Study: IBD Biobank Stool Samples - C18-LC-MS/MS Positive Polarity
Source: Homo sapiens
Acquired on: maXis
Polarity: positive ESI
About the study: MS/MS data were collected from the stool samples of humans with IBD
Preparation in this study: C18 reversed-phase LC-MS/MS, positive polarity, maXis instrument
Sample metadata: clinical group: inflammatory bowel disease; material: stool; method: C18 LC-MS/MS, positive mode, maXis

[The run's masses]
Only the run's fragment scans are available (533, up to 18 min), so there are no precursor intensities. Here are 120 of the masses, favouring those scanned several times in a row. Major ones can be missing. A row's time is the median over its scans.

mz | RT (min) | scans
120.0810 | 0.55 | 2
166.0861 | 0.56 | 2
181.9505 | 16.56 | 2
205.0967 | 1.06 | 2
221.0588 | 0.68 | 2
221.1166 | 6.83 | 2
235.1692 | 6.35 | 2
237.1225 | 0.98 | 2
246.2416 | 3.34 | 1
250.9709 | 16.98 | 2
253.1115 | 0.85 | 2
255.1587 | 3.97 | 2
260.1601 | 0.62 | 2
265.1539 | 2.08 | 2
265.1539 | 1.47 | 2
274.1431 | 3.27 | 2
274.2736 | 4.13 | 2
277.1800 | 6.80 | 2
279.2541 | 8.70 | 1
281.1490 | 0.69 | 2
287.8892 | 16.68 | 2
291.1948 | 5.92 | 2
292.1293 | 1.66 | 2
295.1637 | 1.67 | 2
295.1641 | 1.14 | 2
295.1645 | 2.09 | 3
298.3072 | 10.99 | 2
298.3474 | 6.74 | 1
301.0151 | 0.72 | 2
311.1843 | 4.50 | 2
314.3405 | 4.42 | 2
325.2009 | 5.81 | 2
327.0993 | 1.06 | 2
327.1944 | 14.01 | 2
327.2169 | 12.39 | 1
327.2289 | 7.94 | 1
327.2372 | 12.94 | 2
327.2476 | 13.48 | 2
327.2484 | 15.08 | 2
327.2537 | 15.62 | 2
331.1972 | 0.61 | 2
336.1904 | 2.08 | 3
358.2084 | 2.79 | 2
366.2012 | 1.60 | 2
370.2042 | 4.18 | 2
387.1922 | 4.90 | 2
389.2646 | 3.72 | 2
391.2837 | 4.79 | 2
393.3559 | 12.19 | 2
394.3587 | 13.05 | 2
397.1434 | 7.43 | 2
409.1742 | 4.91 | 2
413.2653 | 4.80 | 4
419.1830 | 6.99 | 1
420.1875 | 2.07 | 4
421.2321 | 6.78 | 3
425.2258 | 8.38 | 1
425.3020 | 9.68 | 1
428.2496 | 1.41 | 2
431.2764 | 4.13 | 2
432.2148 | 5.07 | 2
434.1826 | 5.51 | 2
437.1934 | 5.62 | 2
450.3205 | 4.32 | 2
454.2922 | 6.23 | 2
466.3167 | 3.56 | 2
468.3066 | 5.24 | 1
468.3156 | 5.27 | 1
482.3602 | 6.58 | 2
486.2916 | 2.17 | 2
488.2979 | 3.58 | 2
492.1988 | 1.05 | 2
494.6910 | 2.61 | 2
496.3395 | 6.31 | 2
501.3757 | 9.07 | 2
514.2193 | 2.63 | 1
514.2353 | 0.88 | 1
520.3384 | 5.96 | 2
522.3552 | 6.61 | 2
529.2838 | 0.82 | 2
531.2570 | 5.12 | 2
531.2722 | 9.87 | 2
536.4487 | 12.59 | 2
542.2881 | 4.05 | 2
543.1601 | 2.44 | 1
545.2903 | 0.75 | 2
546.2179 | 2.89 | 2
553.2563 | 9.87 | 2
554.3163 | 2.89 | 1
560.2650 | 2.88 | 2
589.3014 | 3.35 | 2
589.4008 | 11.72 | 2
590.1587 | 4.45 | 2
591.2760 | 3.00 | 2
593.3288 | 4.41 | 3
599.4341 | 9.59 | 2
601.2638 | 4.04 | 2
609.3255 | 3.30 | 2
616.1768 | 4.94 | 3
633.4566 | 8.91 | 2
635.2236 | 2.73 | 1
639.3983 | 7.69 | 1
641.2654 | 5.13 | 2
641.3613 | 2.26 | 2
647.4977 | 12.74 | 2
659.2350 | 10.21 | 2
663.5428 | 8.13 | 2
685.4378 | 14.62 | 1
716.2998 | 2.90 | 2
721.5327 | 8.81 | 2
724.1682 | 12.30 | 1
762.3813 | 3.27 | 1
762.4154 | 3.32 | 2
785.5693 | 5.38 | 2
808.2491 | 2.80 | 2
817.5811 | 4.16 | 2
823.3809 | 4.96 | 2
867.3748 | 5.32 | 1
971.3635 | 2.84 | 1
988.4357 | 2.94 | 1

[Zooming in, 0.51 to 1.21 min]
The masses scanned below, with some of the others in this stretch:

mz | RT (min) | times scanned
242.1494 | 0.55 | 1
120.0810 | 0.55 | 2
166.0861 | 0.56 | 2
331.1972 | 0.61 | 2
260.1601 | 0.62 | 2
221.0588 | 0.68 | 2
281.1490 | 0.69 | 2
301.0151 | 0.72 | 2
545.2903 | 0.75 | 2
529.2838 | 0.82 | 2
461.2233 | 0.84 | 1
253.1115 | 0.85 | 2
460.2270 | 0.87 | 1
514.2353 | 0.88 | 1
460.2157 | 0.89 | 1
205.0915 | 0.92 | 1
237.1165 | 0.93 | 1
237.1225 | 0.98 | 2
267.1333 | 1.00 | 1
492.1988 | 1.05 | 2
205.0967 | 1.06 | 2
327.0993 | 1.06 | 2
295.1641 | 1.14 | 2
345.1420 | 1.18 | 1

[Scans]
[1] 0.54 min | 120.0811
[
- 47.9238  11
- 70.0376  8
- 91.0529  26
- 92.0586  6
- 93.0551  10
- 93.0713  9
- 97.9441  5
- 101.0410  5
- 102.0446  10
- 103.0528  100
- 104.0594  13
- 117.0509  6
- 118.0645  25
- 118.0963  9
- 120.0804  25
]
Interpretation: The ion is C8H10N+. This scan alone may not settle the call. (p = 0.98).
Peak formulas, by exact mass:
- m/z 91.0529 C7H7+ (loss of CH3N)
- m/z 103.0528 C8H7+ (loss of NH3)
- m/z 120.0804 C8H10N+ precursor

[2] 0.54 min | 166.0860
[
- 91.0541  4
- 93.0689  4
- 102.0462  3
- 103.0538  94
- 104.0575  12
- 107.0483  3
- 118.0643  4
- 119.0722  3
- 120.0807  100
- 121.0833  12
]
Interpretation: Neutral formula C9H11NO2 ([M+H]+); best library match Phenylalanine, SMILES NC(Cc1ccccc1)C(=O)O.
Peak formulas, by exact mass:
- m/z 91.0541 C7H7+ benzyl/tropylium
- m/z 93.0689 C7H9+ (*Cc1ccccc1)
- m/z 103.0538 C8H7+ (loss of CH5NO2)
- m/z 107.0483 C7H7O+ (loss of C2H5NO)
- m/z 118.0643 C8H8N+ (loss of CH4O2)
- m/z 120.0807 C8H10N+ phenylalanine immonium

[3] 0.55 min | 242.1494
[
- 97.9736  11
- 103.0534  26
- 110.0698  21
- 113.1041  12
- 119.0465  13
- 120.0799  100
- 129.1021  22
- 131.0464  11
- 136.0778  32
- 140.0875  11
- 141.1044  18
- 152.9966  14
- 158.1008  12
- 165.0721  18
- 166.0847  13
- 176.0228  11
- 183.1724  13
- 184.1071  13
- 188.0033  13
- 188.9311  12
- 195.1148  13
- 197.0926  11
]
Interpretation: The ion is C11H20N3O3+. This ion alone may not settle the call.

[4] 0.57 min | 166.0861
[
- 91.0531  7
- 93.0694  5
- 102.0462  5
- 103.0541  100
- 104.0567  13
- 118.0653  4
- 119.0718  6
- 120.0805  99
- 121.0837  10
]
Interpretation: [M+H]+ of C9H11NO2; best candidate, uncertain: Phenylalanine, NC(Cc1ccccc1)C(=O)O. (p = 0.67).
Possible structures for C9H11NO2 [M+H]+ (probability):
- Phenylalanine, NC(Cc1ccccc1)C(=O)O, p=0.67
- none of these, p=0.33
Peak formulas, by exact mass:
- m/z 91.0531 C7H7+ (loss of C2H5NO2)
- m/z 93.0694 C7H9+ (loss of C2H3NO2)
- m/z 103.0541 C8H7+ (loss of CH5NO2)
- m/z 120.0805 C8H10N+ (loss of CH2O2)

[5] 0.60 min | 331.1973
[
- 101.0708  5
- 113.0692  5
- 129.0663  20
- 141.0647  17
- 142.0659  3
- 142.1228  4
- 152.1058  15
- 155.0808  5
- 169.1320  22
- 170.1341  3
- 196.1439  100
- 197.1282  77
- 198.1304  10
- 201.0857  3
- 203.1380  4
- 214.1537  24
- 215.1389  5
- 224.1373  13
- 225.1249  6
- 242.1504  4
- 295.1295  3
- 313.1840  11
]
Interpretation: Ion C14H27N4O5+, likely [M+H]+ of C14H26N4O5; structure open. (p = 0.95).
Possible structures for C14H26N4O5 [M+H]+ (probability):
- Gln-Leu-Ala, CC(C)CC(NC(=O)C(N)CCC(N)=O)C(=O)NC(C)C(=O)O, p=0.45
- Gln-Ile-Ala, CCC(C)C(NC(=O)C(N)CCC(N)=O)C(=O)NC(C)C(=O)O, p=0.11
- none of these, p=0.44
Peak formulas, by exact mass:
- m/z 101.0708 C4H9N2O+
- m/z 129.0663 C5H9N2O2+
- m/z 141.0647 C6H9N2O2+
- m/z 152.1058 C9H14NO+
- m/z 155.0808 C7H11N2O2+
- m/z 169.1320 C9H17N2O+
- m/z 196.1439 C10H18N3O+
- m/z 197.1282 C10H17N2O2+
- m/z 214.1537 C10H20N3O2+
- m/z 215.1389 C10H19N2O3+
- m/z 224.1373 C11H18N3O2+
- m/z 313.1840 C14H25N4O4+ (loss of H2O)

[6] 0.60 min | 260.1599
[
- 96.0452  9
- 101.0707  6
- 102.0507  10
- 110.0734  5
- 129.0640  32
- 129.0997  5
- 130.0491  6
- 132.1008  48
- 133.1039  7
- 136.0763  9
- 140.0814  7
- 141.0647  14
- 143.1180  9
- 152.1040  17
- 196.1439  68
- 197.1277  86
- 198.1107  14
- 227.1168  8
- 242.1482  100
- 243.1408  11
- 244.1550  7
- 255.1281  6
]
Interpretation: Ion C11H22N3O4+, likely [M+H]+ of C11H21N3O4; structure open. (p = 0.99). Likely class: Carboxylic acids and derivatives.
Possible structures for C11H21N3O4 [M+H]+ (probability):
- Gln-Leu, CC(C)CC(NC(=O)C(N)CCC(N)=O)C(=O)O, p=0.08
- Gln-Ile, CCC(C)C(NC(=O)C(N)CCC(N)=O)C(=O)O, p=0.04
- none of these, p=0.88
Peak formulas, by exact mass:
- m/z 96.0452 C5H6NO+
- m/z 101.0707 C4H9N2O+
- m/z 130.0491 C5H8NO3+
- m/z 132.1008 C6H14NO2+
- m/z 136.0763 C8H10NO+
- m/z 140.0814 C6H10N3O+
- m/z 141.0647 C6H9N2O2+
- m/z 143.1180 C7H15N2O+
- m/z 196.1439 C10H18N3O+ (loss of CH2O2 + H2O)
- m/z 197.1277 C10H17N2O2+ (loss of CH5NO2)
- m/z 198.1107 C10H16NO3+ (loss of CH6N2O)
- m/z 242.1482 C11H20N3O3+ (loss of H2O)

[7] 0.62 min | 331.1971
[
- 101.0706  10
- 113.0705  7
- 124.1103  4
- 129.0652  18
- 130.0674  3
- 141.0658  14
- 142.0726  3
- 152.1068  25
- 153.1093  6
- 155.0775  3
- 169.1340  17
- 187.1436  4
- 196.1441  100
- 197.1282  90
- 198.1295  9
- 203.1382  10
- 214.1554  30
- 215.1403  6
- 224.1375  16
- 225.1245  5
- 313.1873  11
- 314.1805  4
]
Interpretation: Ion C14H27N4O5+, likely [M+H]+ of C14H26N4O5; structure open. (p = 0.96).
Possible structures for C14H26N4O5 [M+H]+ (probability):
- Gln-Leu-Ala, CC(C)CC(NC(=O)C(N)CCC(N)=O)C(=O)NC(C)C(=O)O, p=0.45
- Gln-Ile-Ala, CCC(C)C(NC(=O)C(N)CCC(N)=O)C(=O)NC(C)C(=O)O, p=0.11
- none of these, p=0.44
Peak formulas, by exact mass:
- m/z 101.0706 C4H9N2O+
- m/z 113.0705 C5H9N2O+
- m/z 129.0652 C5H9N2O2+
- m/z 141.0658 C6H9N2O2+
- m/z 152.1068 C9H14NO+
- m/z 169.1340 C9H17N2O+
- m/z 187.1436 C9H19N2O2+
- m/z 196.1441 C10H18N3O+
- m/z 197.1282 C10H17N2O2+
- m/z 203.1382 C9H19N2O3+
- m/z 224.1375 C11H18N3O2+
- m/z 313.1873 C14H25N4O4+ (loss of H2O)

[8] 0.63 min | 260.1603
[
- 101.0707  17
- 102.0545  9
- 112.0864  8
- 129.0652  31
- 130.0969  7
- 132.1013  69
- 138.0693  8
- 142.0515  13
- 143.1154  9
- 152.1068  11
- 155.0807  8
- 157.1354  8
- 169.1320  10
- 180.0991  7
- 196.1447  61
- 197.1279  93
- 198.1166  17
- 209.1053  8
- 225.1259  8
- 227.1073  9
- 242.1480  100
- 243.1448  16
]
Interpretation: Ion C11H22N3O4+, likely [M+H]+ of C11H21N3O4; structure open. (p = 0.99).
Possible structures for C11H21N3O4 [M+H]+ (probability):
- Gln-Leu, CC(C)CC(NC(=O)C(N)CCC(N)=O)C(=O)O, p=0.20
- Gln-Ile, CCC(C)C(NC(=O)C(N)CCC(N)=O)C(=O)O, p=0.07
- none of these, p=0.73
Peak formulas, by exact mass:
- m/z 101.0707 C4H9N2O+
- m/z 102.0545 C4H8NO2+
- m/z 112.0864 C5H10N3+
- m/z 129.0652 C5H9N2O2+
- m/z 130.0969 C5H12N3O+
- m/z 132.1013 C6H14NO2+
- m/z 142.0515 C9H6N2+•
- m/z 152.1068 C9H14NO+
- m/z 155.0807 C7H11N2O2+
- m/z 169.1320 C9H17N2O+ (loss of C2H5NO3)
- m/z 196.1447 C10H18N3O+ (loss of CH2O2 + H2O)
- m/z 197.1279 C10H17N2O2+ (loss of CH5NO2)
- m/z 242.1480 C11H20N3O3+ (loss of H2O)

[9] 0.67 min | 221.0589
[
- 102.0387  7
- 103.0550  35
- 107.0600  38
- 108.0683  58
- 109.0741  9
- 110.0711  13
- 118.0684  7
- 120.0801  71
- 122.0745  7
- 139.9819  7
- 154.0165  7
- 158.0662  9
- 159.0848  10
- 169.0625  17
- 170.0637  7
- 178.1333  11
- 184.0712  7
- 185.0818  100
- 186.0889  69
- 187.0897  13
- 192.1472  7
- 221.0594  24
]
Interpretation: Ion C10H10ClN4+, likely [M+H]+ of C10H9ClN4; structure open. (p = 0.70).
Possible structures for C10H9ClN4 [M+H]+ (probability):
- 4-N-(6-chloropyridazin-3-yl)benzene-1,4-diamine, Nc1ccc(Nc2ccc(Cl)nn2)cc1, p=0.11
- Nc1ccc(Nc2nccc(Cl)n2)cc1 (in silico), p=0.05
- none of these, p=0.84
Peak formulas, by exact mass:
- m/z 103.0550 C8H7+
- m/z 107.0600 C6H7N2+
- m/z 108.0683 C6H8N2+•
- m/z 120.0801 C8H10N+
- m/z 154.0165 C6H5ClN3+ (loss of C4H5N)
- m/z 169.0625 C10H7N3+•
- m/z 185.0818 C10H9N4+ (loss of HCl)
- m/z 186.0889 C10H10N4+•
- m/z 221.0594 C10H10ClN4+ precursor

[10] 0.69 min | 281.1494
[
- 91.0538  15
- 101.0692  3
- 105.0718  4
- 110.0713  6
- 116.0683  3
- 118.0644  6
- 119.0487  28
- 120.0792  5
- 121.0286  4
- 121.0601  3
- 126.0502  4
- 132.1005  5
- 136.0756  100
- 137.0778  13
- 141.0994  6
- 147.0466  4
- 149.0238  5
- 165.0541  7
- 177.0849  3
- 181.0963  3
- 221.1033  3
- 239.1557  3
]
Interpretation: [M+H]+ of C14H20N2O4; a weak lead is Tyrosyl-Valine, CC(C)C(NC(=O)C(N)Cc1ccc(O)cc1)C(=O)O or something close to it. (p = 0.51). Likely class: Carboxylic acids and derivatives.
Peak formulas, by exact mass:
- m/z 91.0538 C7H7+
- m/z 118.0644 C8H8N+
- m/z 119.0487 C8H7O+
- m/z 120.0792 C8H10N+
- m/z 132.1005 C6H14NO2+
- m/z 136.0756 C8H10NO+
- m/z 149.0238 C8H5O3+
- m/z 165.0541 C9H9O3+

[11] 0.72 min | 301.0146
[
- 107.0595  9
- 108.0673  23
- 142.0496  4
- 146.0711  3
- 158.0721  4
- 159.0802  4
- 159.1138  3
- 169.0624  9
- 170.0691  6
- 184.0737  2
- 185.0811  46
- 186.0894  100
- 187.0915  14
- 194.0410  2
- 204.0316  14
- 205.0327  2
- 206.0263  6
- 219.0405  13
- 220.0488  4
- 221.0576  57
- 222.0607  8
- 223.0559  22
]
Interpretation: Precursor loses SO3 to 221.0576. Ranked ion formulas (unconfirmed): C10H10ClN4O3S+, score 0.14.

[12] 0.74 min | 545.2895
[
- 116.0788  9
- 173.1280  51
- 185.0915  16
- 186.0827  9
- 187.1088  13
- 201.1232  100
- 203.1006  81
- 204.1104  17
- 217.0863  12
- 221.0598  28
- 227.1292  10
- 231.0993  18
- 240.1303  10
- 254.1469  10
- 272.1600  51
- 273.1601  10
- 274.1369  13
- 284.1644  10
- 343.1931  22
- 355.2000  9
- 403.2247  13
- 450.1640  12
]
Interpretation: [M+H]+ of C23H40N6O9; a weak lead is CC(NC(=O)C(NC(=O)C(N)C(C)O)C(C)C)C(=O)NC(C)C(=O)N1CCCC1C(=O)NC(CO)C(=O)O or something close to it. This scan alone may not settle the call. (p = 0.50).
Possible structures for C23H40N6O9 [M+H]+ (probability):
- CC(NC(=O)C(NC(=O)C(N)C(C)O)C(C)C)C(=O)NC(C)C(=O)N1CCCC1C(=O)NC(CO)C(=O)O, p=0.33
- none of these, p=0.67
Peak formulas, by exact mass:
- m/z 173.1280 C8H17N2O2+
- m/z 185.0915 C8H13N2O3+
- m/z 187.1088 C11H13N3+•
- m/z 201.1232 C9H17N2O3+
- m/z 217.0863 C13H13O3+
- m/z 221.0598 C15H9O2+
- m/z 227.1292 C13H15N4+
- m/z 240.1303 C6H18N5O5+
- m/z 272.1600 C12H22N3O4+
- m/z 273.1601 C16H21N2O2+
- m/z 284.1644 C18H22NO2+
- m/z 355.2000 C21H27N2O3+

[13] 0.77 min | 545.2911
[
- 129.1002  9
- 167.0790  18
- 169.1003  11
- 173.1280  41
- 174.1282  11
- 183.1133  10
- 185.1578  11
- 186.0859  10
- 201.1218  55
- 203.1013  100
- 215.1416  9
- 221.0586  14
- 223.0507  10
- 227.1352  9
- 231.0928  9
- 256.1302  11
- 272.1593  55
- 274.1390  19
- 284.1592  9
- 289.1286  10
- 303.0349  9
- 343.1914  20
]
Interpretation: Ion C23H41N6O9+, likely [M+H]+ of C23H40N6O9; structure open. (p = 0.78). Likely class: Polypeptides. This scan alone may not settle the call.
Possible structures for C23H40N6O9 [M+H]+ (probability):
- CC(NC(=O)C(NC(=O)C(N)C(C)O)C(C)C)C(=O)NC(C)C(=O)N1CCCC1C(=O)NC(CO)C(=O)O, p=0.33
- none of these, p=0.67
Peak formulas, by exact mass:
- m/z 169.1003 C13H13+
- m/z 173.1280 C8H17N2O2+
- m/z 174.1282 C12H16N+
- m/z 183.1133 C9H15N2O2+
- m/z 186.0859 C7H12N3O3+
- m/z 201.1218 C9H17N2O3+
- m/z 203.1013 C8H15N2O4+
- m/z 215.1416 C15H19O+
- m/z 221.0586 C15H9O2+
- m/z 223.0507 C13H7N2O2+
- m/z 227.1352 C6H19N4O5+
- m/z 231.0928 C4H15N4O7+
- m/z 272.1593 C12H22N3O4+
- m/z 274.1390 C11H20N3O5+
- m/z 284.1592 C13H22N3O4+

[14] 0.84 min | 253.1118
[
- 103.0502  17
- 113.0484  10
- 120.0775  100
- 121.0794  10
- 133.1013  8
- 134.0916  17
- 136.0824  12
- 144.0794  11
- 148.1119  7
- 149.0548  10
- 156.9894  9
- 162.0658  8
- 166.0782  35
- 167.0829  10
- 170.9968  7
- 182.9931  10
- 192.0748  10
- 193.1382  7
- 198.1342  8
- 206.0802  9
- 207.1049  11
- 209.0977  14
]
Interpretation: Precursor loses CH2O2 to 207.1049. Small ions: 148.1119 C10H14N+, 133.1013 C10H13+.

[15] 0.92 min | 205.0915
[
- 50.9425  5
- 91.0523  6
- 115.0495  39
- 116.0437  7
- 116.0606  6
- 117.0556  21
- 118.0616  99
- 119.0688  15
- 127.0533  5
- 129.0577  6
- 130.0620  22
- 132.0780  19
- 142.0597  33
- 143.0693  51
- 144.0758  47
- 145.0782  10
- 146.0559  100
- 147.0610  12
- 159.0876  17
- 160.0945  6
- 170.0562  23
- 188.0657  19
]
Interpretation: Precursor loses NH3 to 188.0657. Small ions: 142.0597 C5H8N3O2+, 115.0495 C4H7N2O2+.

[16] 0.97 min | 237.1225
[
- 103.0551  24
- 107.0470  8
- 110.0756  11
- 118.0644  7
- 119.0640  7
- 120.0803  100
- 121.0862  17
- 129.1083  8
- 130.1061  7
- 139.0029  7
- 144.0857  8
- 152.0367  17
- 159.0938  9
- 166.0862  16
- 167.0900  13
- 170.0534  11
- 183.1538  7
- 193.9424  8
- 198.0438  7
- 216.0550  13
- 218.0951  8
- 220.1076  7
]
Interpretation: Ion C12H17N2O3+, likely [M+H]+ of C12H16N2O3; structure open. (p = 0.77).
Possible structures for C12H16N2O3 [M+H]+ (probability):
- beta-Ala-Phe, NCCC(=O)NC(Cc1ccccc1)C(=O)O, p=0.21
- Ala-phe, CC(N)C(=O)NC(Cc1ccccc1)C(=O)O, p=0.06
- none of these, p=0.73
Peak formulas, by exact mass:
- m/z 103.0551 C8H7+
- m/z 118.0644 C8H8N+
- m/z 120.0803 C8H10N+
- m/z 166.0862 C9H12NO2+ (loss of C3H5NO)

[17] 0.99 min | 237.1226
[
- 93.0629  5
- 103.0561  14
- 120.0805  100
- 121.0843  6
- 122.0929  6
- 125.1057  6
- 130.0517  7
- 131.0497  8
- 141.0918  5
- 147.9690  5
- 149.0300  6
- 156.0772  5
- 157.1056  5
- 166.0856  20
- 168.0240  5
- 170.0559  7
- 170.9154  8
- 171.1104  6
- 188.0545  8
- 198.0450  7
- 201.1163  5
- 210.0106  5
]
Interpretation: Ion C12H17N2O3+, likely [M+H]+ of C12H16N2O3; structure open. (p = 0.96). Likely class: Carboxylic acids and derivatives.
Possible structures for C12H16N2O3 [M+H]+ (probability):
- beta-Ala-Phe, NCCC(=O)NC(Cc1ccccc1)C(=O)O, p=0.40
- Ala-phe, CC(N)C(=O)NC(Cc1ccccc1)C(=O)O, p=0.06
- none of these, p=0.54
Peak formulas, by exact mass:
- m/z 120.0805 C8H10N+
- m/z 125.1057 C7H13N2+
- m/z 131.0497 C9H7O+
- m/z 166.0856 C9H12NO2+ (loss of C3H5NO)

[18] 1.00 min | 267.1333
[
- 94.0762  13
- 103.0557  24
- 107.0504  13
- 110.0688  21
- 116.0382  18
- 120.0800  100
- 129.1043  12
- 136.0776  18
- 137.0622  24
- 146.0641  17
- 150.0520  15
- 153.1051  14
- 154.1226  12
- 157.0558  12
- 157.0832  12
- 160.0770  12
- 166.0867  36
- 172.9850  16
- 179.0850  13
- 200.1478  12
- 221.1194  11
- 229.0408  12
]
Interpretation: Tentative composition C13H19N2O4+. Some main peaks are unassigned, so the spectrum may be mixed.

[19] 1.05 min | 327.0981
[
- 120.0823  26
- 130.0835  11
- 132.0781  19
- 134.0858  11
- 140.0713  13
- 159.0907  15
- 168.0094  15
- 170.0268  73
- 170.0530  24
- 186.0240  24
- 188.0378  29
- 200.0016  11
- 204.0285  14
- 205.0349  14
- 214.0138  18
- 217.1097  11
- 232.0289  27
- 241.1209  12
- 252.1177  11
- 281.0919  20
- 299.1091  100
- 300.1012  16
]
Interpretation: Precursor loses CH2O2 to 281.0919. Small ions: 159.0907 C10H11N2+, 140.0713 C7H10NO2+. Possible markers: 159.0907 (tryptophan immonium).

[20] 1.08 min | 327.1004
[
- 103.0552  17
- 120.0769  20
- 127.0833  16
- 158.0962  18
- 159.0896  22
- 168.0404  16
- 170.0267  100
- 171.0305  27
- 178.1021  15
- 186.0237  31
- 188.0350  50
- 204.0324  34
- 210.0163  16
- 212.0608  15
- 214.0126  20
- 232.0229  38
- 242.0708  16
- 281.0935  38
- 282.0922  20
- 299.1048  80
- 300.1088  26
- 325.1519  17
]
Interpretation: Precursor loses CO to 299.1048, CH2O2 to 281.0935. Small ions: 158.0962 C11H12N+.

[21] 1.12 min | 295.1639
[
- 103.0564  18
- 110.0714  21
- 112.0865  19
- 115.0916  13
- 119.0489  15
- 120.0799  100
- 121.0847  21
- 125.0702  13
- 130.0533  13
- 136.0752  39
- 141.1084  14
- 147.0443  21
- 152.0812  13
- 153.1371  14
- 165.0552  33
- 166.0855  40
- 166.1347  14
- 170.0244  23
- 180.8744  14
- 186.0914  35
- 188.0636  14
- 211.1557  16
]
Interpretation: Tentative composition C15H23N2O4+. (p = 0.52).
Possible structures for C15H22N2O4 [M+H]+ (probability):
- CC(C)C(NC(=O)C(O)C(N)Cc1ccccc1)C(=O)O, p=0.16
- none of these, p=0.84
Peak formulas, by exact mass:
- m/z 119.0489 C8H7O+
- m/z 120.0799 C8H10N+
- m/z 125.0702 C6H9N2O+
- m/z 130.0533 C8H6N2+•
- m/z 136.0752 C8H10NO+
- m/z 147.0443 C9H7O2+
- m/z 153.1371 C9H17N2+
- m/z 165.0552 C9H9O3+
- m/z 166.0855 C9H12NO2+
- m/z 186.0914 C12H12NO+

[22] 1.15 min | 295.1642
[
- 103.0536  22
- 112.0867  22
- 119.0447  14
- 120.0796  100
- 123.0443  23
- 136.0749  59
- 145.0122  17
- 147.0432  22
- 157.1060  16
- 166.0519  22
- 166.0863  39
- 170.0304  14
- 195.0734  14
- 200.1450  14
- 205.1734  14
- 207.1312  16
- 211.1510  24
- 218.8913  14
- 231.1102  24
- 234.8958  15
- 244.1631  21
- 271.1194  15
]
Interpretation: Ion C15H23N2O4+, likely [M+H]+ of C15H22N2O4; structure open.

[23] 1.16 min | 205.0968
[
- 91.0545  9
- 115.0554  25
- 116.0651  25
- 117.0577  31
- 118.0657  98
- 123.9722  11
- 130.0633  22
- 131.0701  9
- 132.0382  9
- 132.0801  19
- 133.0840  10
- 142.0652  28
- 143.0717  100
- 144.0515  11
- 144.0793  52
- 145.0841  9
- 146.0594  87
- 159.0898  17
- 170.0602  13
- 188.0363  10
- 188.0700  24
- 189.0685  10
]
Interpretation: [M+H]+ of C11H12N2O2. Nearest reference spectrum Tryptophan, NC(Cc1c[nH]c2ccccc12)C(=O)O; the fit is partial, so an isomer is as likely. Belongs to Indoles and derivatives.
Peak formulas, by exact mass:
- m/z 91.0545 C7H7+
- m/z 117.0577 C8H7N+•
- m/z 118.0657 C8H8N+ (loss of C3H5NO2)
- m/z 132.0801 C9H10N+ (loss of C2H3NO2)
- m/z 142.0652 C10H8N+ (loss of CH5NO2)
- m/z 143.0717 C10H9N+•
- m/z 144.0793 C10H10N+ (loss of CH3NO2)
- m/z 146.0594 C9H8NO+ (loss of C2H5NO)
- m/z 170.0602 C11H8NO+ (loss of H2O + NH3)
- m/z 188.0700 C11H10NO2+ (loss of NH3)

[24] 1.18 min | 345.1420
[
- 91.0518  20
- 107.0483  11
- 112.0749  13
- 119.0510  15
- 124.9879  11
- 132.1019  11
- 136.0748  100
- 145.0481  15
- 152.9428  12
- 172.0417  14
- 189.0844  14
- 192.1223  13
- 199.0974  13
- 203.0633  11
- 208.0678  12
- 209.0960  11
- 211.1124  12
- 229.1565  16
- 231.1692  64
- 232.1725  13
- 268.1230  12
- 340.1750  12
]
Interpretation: Tentative composition C18H21N2O5+. This scan alone may not settle the call.

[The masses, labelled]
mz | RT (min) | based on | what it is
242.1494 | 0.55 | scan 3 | probably C11H20N3O3+
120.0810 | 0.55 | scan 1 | probably C8H10N+
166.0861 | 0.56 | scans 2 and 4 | putatively Phenylalanine, C9H11NO2 [M+H]+
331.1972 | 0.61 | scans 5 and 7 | probably C14H26N4O5 [M+H]+
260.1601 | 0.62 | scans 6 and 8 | probably C11H21N3O4 [M+H]+
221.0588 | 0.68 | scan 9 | probably C10H9ClN4 [M+H]+
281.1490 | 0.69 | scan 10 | tentatively Tyrosyl-Valine or an isomer, C14H20N2O4 [M+H]+
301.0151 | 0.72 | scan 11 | unknown
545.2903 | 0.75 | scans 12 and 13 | tentatively CC(NC(=O)C(NC(=O)C(N)C(C)O)C(C)C)C(=O)NC(C)C(=O)N1CCCC1C(=O)NC(CO)C(=O)O or an isomer, C23H40N6O9 [M+H]+
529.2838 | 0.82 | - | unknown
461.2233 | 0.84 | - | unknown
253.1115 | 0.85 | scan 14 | unknown
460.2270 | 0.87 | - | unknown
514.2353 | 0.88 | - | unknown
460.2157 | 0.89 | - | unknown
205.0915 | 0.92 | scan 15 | unknown
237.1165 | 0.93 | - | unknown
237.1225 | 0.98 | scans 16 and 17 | probably C12H16N2O3 [M+H]+
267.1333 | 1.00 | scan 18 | tentatively C13H19N2O4+ (the spectrum may be mixed)
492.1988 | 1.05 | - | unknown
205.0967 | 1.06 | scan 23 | tentatively Tryptophan or an isomer, C11H12N2O2 [M+H]+
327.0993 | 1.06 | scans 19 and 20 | unknown
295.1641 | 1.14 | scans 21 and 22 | probably C15H22N2O4 [M+H]+
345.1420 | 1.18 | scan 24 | tentatively C18H21N2O5+